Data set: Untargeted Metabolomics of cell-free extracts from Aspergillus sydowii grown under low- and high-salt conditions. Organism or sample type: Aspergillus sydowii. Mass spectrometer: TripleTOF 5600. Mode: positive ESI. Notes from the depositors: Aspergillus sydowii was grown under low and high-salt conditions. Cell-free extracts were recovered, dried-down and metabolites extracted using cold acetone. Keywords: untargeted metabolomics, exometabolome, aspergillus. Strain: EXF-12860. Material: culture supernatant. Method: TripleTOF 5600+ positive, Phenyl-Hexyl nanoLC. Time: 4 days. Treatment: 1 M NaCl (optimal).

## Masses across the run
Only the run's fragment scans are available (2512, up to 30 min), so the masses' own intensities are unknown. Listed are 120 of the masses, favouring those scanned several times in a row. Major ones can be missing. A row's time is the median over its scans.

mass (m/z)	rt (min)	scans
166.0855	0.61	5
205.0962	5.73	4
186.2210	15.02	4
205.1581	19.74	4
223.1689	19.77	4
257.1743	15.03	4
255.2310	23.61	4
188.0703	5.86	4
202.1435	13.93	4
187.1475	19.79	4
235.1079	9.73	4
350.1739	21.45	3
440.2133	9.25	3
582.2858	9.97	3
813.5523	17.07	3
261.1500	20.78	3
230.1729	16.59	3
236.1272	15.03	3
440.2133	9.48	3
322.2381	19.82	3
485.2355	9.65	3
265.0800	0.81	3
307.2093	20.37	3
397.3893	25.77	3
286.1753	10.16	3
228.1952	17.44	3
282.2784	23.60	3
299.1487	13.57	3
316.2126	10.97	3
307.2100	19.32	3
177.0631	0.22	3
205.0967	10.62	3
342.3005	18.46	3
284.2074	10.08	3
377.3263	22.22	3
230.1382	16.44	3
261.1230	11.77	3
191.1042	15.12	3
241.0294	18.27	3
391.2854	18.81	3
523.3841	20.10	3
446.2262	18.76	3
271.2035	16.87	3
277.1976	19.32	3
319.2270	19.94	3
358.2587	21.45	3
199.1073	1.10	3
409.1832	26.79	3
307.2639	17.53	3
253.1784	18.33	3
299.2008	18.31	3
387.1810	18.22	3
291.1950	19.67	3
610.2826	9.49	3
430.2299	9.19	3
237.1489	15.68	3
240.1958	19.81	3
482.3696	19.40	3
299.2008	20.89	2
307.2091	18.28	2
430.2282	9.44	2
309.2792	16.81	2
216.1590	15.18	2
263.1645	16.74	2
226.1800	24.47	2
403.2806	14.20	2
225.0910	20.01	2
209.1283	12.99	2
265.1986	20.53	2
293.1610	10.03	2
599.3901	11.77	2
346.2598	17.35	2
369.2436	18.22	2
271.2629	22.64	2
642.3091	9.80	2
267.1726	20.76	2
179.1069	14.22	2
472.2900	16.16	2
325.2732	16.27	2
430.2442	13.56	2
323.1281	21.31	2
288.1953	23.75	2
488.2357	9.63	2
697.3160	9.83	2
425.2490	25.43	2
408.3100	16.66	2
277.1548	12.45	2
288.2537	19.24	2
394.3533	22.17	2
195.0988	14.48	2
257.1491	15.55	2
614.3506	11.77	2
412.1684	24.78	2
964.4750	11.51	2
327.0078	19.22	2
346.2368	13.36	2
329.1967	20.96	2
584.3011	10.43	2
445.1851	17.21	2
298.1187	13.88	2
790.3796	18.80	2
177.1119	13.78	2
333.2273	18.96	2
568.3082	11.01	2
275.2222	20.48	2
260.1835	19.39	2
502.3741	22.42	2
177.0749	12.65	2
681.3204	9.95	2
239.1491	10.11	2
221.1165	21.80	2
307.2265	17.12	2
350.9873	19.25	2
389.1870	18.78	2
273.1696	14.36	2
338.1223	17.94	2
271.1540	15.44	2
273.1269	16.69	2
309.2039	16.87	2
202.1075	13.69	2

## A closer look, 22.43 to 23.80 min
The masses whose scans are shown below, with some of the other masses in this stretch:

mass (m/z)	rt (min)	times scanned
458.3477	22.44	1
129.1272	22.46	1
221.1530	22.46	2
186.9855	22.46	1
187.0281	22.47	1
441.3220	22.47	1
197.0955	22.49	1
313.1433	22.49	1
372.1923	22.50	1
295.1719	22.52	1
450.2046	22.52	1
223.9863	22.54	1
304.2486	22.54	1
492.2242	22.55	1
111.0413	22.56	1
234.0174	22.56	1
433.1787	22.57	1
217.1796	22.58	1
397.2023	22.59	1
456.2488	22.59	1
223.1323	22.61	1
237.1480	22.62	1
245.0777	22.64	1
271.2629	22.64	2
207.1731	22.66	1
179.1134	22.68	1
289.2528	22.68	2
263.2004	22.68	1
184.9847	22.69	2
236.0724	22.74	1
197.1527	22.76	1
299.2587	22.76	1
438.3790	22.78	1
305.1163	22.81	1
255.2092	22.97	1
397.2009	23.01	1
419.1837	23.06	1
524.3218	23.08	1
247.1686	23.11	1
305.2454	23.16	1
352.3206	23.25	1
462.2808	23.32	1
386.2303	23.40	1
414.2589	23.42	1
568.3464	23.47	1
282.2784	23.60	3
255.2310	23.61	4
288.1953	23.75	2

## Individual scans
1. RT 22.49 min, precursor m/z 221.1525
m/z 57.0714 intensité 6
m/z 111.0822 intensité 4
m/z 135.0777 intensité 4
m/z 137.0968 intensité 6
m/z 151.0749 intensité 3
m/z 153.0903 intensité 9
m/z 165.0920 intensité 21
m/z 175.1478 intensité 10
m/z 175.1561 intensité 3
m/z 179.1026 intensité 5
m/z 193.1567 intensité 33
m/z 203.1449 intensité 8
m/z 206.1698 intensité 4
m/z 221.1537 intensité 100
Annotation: Likely formula C14H20O2 ([M+H]+, ion C14H21O2+). A better scan would help confirm this.
Assigned peaks: 221.1537: C14H21O2+ (precursor); 203.1449: C14H19O+ (loss of H2O); 175.1478: C13H19+ (loss of CH2O2); 165.0920: C10H13O2+ (loss of C4H8); 153.0903: C9H13O2+ (loss of C5H8); 151.0749: C9H11O2+ (loss of C5H10); 137.0968: C9H13O+ (loss of C5H8O); 111.0822: C7H11O+; 57.0714: C4H9+
Possible structures for C14H20O2 [M+H]+ (probability): 2,6-Di-tert-butyl-1,4-benzoquinone, CC(C)(C)C1=CC(=O)C=C(C(C)(C)C)C1=O, p=27%; 3,5-Di-tert-butyl-o-benzoquinone, CC(C)(C)C1=CC(=O)C(=O)C(C(C)(C)C)=C1, p=10%; CC(C)(C)C1=CC(=O)C(C(C)(C)C)=CC1=O, p=4%; none of these, p=59%

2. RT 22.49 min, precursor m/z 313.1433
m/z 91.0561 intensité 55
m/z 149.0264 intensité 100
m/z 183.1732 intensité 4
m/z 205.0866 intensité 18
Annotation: The ion is C19H21O4+. A better scan would help confirm this. Much of the strong signal is not assigned to this ion.

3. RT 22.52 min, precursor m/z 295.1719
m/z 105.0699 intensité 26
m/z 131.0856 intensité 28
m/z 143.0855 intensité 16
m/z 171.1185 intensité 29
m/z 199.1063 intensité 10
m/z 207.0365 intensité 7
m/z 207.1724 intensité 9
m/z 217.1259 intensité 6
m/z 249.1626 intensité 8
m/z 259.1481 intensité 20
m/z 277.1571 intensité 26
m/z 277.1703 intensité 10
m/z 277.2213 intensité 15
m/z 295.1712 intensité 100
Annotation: Likely formula C20H22O2 ([M+H]+, ion C20H23O2+).
Assigned peaks: 295.1712: C20H23O2+ (precursor); 277.1571: C20H21O+ (loss of H2O); 259.1481: C20H19+ (loss of 2 H2O); 249.1626: C19H21+ (loss of CH2O2); 171.1185: C13H15+; 143.0855: C11H11+; 131.0856: C10H11+; 105.0699: C8H9+

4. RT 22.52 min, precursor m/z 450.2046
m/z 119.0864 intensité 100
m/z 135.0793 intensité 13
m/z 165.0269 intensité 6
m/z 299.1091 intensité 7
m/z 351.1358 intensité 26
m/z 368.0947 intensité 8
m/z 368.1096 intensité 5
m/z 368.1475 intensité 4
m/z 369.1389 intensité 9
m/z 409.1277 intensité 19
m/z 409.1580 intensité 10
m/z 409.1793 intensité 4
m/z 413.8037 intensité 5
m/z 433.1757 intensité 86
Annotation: Mass differences fit NH3 to 433.1757. Low-mass fragments fit 119.0864 C9H11+. Candidate ion formulas, none certain: C25H28N3O5+, score 0.15.

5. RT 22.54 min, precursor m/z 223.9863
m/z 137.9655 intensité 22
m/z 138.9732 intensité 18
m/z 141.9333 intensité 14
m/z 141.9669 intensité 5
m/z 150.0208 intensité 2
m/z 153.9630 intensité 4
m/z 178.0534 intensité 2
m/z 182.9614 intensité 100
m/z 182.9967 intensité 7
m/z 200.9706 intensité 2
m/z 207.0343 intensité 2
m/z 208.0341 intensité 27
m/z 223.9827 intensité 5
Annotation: Reads as inorganic or metal-containing ion.

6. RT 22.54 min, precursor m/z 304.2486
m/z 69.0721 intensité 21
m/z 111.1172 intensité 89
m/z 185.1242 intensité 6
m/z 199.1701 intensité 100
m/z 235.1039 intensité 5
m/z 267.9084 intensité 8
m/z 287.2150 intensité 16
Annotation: Likely 2,2,4-Trimethyl-1,3-pentadienol diisobutyrate, CC(C)C(=O)OCC(C)(C)C(OC(=O)C(C)C)C(C)C (C16H30O4, [M+NH4]+). Likely class: Carboxylic acids and derivatives.
Assigned peaks: 199.1701: C12H23O2+; 111.1172: C8H15+
Possible structures for C16H30O4 [M+NH4]+ (probability): 2,2,4-Trimethyl-1,3-pentadienol diisobutyrate, CC(C)C(=O)OCC(C)(C)C(OC(=O)C(C)C)C(C)C, p=86%; none of these, p=14%

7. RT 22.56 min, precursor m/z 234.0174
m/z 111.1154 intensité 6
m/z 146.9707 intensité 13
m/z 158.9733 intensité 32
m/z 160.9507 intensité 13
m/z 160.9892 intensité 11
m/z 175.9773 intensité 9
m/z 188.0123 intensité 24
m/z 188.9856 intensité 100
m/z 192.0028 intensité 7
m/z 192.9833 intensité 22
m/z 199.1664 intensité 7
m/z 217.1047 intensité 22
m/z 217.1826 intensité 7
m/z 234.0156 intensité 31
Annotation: Reads as inorganic or metal-containing ion.

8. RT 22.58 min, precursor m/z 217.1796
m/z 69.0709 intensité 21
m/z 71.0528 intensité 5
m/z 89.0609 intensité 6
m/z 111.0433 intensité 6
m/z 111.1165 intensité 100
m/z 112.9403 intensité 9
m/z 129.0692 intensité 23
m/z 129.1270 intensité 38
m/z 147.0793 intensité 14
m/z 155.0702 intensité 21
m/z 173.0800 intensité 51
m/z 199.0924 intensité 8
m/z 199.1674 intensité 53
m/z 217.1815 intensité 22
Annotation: Likely formula C12H24O3 ([M+H]+, ion C12H25O3+).

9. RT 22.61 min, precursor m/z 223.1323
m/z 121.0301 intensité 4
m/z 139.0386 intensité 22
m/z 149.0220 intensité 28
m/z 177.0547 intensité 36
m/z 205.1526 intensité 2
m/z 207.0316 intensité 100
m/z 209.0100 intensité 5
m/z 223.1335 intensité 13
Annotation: Likely formula C13H18O3 ([M+H]+, ion C13H19O3+).

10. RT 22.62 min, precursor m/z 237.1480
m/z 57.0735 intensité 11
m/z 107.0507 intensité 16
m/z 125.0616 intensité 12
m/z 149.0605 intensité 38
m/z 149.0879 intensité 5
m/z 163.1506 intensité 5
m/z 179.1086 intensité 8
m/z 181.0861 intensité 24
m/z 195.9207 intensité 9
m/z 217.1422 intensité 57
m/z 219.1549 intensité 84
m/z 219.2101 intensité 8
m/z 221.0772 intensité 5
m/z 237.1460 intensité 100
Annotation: Mass differences fit HF to 217.1422, C4H8 to 181.0861.

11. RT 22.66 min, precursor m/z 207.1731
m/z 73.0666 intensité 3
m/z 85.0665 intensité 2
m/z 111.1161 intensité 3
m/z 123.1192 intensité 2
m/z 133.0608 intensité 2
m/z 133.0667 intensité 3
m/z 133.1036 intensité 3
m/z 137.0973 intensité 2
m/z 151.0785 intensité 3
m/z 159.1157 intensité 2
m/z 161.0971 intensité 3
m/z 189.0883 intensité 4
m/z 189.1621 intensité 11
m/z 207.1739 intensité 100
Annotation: Tentative composition C14H23O+.

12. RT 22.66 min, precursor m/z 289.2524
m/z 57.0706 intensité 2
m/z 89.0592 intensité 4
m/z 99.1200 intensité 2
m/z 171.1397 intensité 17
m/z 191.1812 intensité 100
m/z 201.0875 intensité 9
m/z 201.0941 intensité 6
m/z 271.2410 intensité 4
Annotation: The ion is C20H33O+.
Assigned peaks: 191.1812: C14H23+ (loss of C6H10O)

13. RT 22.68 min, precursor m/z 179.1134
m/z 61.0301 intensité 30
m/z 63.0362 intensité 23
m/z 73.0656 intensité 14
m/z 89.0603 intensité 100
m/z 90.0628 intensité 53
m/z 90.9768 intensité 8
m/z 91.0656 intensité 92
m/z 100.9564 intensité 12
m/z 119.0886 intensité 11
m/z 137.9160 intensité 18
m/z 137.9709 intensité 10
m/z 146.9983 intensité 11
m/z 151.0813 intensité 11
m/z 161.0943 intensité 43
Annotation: Possibly a dimer of the ion at 90.0628. Mass differences fit C2H4 to 151.0813. Low-mass fragments fit 61.0301 C2H5O2+.

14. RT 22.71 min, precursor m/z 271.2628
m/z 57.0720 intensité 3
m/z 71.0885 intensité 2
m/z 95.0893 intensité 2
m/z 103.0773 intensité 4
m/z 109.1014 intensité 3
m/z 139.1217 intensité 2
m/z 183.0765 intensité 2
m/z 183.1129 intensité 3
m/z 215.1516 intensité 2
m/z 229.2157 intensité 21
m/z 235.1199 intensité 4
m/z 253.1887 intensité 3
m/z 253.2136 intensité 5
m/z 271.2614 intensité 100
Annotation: Likely formula C17H34O2 ([M+H]+, ion C17H35O2+).

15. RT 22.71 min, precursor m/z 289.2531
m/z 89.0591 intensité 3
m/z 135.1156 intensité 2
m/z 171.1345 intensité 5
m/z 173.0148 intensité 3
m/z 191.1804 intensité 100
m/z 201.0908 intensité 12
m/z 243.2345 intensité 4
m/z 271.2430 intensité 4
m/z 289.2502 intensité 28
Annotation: Candidate ion formulas, none certain: C20H33O+, score 0.88. If C20H33O+: assigned product ions: 271.2430 C20H31+, 191.1804 C14H23+.

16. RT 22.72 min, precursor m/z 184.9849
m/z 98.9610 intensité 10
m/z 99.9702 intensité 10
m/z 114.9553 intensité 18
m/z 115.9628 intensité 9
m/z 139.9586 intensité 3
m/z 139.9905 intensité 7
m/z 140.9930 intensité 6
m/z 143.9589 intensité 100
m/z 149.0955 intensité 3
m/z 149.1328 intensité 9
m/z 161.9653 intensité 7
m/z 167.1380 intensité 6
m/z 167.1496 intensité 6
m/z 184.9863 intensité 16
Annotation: Reads as inorganic or metal-containing ion.

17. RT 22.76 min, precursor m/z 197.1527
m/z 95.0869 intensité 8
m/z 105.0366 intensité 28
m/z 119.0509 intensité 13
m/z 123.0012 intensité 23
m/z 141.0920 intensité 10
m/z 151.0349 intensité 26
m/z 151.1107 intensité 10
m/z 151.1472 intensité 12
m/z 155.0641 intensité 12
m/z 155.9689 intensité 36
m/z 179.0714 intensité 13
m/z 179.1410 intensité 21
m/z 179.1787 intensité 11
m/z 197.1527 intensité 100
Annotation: Tentative composition C12H21O2+.

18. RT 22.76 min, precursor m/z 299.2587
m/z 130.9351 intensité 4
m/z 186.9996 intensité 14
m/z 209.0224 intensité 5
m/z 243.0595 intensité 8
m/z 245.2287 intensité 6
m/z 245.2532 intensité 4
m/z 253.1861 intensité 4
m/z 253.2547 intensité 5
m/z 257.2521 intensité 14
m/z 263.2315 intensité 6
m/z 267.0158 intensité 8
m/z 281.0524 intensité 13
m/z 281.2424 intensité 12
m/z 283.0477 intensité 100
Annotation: The ion is C18H35O3+. A better scan would help confirm this. Much of the strong signal is not assigned to this ion.

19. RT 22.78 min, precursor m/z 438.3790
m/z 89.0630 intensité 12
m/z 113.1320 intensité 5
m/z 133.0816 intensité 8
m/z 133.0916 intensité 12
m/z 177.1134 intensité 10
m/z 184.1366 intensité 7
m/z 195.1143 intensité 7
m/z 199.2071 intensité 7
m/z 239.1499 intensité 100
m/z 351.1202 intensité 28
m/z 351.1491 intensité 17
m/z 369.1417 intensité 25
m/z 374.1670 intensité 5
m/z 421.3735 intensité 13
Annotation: Tentative composition C23H52NO6+. Another ion of the same compound would help confirm this.
Assigned peaks: 239.1499: C10H23O6+; 199.2071: C13H27O+; 113.1320: C8H17+

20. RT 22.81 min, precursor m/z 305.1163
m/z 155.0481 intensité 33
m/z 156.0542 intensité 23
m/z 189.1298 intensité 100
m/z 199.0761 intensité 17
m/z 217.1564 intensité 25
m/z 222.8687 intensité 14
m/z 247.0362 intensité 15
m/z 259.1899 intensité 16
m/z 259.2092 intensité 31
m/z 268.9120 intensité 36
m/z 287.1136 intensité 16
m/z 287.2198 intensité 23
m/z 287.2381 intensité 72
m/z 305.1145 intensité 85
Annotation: No annotation.

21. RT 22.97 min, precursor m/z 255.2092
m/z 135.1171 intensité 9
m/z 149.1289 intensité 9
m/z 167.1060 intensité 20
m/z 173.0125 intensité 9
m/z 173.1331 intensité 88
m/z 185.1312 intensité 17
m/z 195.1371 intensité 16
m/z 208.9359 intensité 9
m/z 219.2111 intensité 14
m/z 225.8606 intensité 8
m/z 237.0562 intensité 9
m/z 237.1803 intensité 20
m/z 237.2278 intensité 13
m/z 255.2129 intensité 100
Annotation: Low-mass fragments fit 173.1331 C13H17+. Candidate ion formulas, none certain: C19H27+, score 0.35; C14H27N2O2+, score 0.09.

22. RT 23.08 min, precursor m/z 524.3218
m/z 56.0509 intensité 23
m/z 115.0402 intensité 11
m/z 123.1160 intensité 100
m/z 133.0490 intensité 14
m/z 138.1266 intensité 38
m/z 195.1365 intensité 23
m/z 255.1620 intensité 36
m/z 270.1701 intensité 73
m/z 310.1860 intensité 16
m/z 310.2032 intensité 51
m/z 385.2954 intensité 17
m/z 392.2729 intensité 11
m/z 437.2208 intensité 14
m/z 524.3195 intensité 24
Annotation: Tentative composition C28H46NO8+.
Assigned peaks: 524.3195: C28H46NO8+ (precursor); 437.2208: C23H33O8+ (loss of C5H13N); 385.2954: C22H41O5+; 310.2032: C17H28NO4+; 310.1860: C13H28NO7+; 270.1701: C14H24NO4+; 195.1365: C12H19O2+; 138.1266: C9H16N+; 133.0490: C5H9O4+; 123.1160: C9H15+; 115.0402: C5H7O3+; 56.0509: C3H6N+

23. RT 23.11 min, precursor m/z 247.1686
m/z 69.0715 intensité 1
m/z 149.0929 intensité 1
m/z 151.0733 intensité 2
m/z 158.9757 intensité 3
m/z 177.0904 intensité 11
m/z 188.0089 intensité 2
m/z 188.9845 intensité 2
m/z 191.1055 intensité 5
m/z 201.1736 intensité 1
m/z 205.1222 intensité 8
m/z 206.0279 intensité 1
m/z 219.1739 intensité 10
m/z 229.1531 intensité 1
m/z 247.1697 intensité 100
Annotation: Likely formula C16H22O2 ([M+H]+, ion C16H23O2+).
Assigned peaks: 247.1697: C16H23O2+ (precursor); 219.1739: C15H23O+ (loss of CO); 205.1222: C13H17O2+ (loss of C3H6); 191.1055: C12H15O2+ (loss of C4H8); 177.0904: C11H13O2+ (loss of C5H10); 69.0715: C5H9+

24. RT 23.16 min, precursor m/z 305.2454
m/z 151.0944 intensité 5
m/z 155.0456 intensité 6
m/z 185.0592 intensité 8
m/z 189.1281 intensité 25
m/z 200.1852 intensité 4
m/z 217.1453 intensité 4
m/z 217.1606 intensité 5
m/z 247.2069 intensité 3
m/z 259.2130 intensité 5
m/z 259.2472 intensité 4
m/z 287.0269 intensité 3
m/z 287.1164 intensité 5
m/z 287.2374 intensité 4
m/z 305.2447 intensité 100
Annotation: Tentative composition C18H34NaO2+. Another ion of the same compound would help confirm this.

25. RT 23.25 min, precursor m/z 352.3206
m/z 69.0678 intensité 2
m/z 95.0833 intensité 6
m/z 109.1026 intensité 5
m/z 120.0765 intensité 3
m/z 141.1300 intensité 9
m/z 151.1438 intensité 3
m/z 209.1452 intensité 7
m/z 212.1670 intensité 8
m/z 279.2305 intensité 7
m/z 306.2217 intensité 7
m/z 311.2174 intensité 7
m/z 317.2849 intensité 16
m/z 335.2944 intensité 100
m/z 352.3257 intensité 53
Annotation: Mass differences fit NH3 to 335.2944, H2O + NH3 to 317.2849. Candidate ion formulas, none certain: C22H42NO2+, score 0.83. If right, neutral C22H41NO2, [M+H]+. If C22H42NO2+: fragments: 335.2944 C22H39O2+, 317.2849 C22H37O+, 279.2305 C18H31O2+, 109.1026 C8H13+.

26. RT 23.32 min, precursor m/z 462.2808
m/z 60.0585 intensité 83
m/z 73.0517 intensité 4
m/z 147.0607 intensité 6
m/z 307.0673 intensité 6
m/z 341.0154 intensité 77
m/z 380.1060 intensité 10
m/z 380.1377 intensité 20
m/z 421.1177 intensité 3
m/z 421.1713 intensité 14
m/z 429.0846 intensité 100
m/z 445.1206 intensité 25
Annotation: Reads as siloxane background ion.

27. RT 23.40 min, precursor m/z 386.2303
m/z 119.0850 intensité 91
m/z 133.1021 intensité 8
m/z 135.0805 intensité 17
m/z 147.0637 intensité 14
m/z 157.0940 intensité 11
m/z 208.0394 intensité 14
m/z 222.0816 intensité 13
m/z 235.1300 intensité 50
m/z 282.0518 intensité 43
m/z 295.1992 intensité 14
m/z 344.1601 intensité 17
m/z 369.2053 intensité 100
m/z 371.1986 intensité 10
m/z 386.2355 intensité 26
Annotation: Mass differences fit NH3 to 369.2053. Low-mass fragments fit 133.1021 C10H13+. Candidate ion formulas, none certain: C18H32N3O6+, score 0.18.

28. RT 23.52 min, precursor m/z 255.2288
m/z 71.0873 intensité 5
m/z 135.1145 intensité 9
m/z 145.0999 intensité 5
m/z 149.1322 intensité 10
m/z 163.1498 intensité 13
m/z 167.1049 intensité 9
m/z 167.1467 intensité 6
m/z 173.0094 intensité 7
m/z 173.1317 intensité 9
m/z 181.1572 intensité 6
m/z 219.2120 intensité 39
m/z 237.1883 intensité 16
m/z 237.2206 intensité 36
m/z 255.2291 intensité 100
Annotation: Unassigned.

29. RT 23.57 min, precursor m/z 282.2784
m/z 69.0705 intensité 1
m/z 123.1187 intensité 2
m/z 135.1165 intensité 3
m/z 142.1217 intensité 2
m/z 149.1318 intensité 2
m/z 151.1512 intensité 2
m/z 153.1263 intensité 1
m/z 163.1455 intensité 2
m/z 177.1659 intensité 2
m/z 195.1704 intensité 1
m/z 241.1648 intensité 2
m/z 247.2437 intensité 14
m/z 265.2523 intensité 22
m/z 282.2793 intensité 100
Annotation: The ion is C18H36NO+.
Assigned peaks: 282.2793: C18H36NO+ (precursor); 265.2523: C18H33O+ (loss of NH3); 247.2437: C18H31+ (loss of H2O + NH3); 153.1263: C10H17O+; 149.1318: C11H17+; 142.1217: C8H16NO+; 135.1165: C10H15+; 69.0705: C5H9+

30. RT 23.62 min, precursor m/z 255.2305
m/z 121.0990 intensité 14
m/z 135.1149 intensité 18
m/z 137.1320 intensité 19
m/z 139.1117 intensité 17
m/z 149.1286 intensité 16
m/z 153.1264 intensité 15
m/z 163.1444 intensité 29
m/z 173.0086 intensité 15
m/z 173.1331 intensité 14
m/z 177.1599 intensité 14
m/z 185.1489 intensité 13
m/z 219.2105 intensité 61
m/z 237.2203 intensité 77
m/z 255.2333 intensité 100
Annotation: The ion is C16H31O2+.
Assigned peaks: 255.2333: C16H31O2+ (precursor); 237.2203: C16H29O+ (loss of H2O); 219.2105: C16H27+ (loss of 2 H2O); 153.1264: C10H17O+; 139.1117: C9H15O+; 137.1320: C10H17+

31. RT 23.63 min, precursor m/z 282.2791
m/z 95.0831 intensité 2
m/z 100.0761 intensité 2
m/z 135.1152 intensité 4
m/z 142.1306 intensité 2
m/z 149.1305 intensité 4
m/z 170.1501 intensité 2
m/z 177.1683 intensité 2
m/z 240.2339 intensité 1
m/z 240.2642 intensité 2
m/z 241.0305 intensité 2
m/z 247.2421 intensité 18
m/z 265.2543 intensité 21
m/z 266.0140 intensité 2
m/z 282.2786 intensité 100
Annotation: The ion is C18H36NO+. Likely class: Fatty Acyls.
Assigned peaks: 282.2786: C18H36NO+ (precursor); 265.2543: C18H33O+ (loss of NH3); 247.2421: C18H31+ (loss of H2O + NH3); 240.2339: C15H30NO+ (loss of C3H6); 100.0761: C5H10NO+

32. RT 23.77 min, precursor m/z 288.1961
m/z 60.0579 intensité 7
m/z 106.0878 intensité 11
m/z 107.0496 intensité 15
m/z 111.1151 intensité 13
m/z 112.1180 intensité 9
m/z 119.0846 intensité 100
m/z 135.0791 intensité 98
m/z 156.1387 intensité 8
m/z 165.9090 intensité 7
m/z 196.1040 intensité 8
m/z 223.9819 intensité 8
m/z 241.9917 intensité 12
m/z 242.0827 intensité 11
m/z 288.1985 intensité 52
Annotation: The ion is C18H26NO2+.
Assigned peaks: 288.1985: C18H26NO2+ (precursor); 156.1387: C9H18NO+; 135.0791: C9H11O+; 119.0846: C9H11+; 107.0496: C7H7O+; 106.0878: C4H12NO2+

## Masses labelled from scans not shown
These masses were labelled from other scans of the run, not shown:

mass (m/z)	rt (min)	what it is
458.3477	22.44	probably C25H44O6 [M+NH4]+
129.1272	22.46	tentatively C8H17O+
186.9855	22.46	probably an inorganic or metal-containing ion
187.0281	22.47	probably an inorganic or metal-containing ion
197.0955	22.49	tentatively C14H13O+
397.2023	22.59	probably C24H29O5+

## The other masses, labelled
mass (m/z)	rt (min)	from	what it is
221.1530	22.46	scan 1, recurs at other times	probably C14H20O2 [M+H]+ (perhaps background, or a peak's tail)
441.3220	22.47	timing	probably [M+H]+ of the molecule that gives 458.3477 (C25H44O6)
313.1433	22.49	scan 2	probably C19H21O4+ (the spectrum may be mixed)
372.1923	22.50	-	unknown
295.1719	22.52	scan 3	probably C20H22O2 [M+H]+
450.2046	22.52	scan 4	unknown
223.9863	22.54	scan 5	probably an inorganic or metal-containing ion
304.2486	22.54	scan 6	likely 2,2,4-Trimethyl-1,3-pentadienol diisobutyrate, C16H30O4 [M+NH4]+, usually a lab contaminant
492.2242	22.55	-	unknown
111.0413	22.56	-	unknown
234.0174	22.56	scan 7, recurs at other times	probably an inorganic or metal-containing ion (perhaps background, or a peak's tail)
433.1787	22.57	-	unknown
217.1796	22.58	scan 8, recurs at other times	probably C12H24O3 [M+H]+ (perhaps background, or a peak's tail)
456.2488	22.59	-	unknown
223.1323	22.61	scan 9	probably C13H18O3 [M+H]+
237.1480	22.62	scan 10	unknown
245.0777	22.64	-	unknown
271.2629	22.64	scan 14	probably C17H34O2 [M+H]+
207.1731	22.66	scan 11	tentatively C14H23O+
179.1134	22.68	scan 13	unknown
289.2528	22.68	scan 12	C20H33O+
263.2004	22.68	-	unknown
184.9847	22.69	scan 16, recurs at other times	probably an inorganic or metal-containing ion (perhaps background, or a peak's tail)
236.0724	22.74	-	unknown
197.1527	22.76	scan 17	tentatively C12H21O2+
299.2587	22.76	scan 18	probably C18H35O3+ (the spectrum may be mixed)
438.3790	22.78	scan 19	tentatively C23H52NO6+
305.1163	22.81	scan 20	unknown
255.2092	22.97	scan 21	unknown
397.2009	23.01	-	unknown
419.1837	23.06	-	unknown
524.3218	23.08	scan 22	tentatively C28H46NO8+
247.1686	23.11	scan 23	probably C16H22O2 [M+H]+
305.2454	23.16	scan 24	tentatively C18H34NaO2+
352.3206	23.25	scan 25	unknown
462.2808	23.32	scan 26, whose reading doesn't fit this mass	unknown
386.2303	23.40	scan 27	unknown
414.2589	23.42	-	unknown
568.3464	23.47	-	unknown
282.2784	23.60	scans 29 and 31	C18H36NO+
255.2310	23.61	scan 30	C16H31O2+
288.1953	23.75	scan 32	C18H26NO2+

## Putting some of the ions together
- At 22.44 min, 2 masses probably come from one molecule, C25H44O6: 458.3477 [M+NH4]+ and 441.3220 [M+H]+.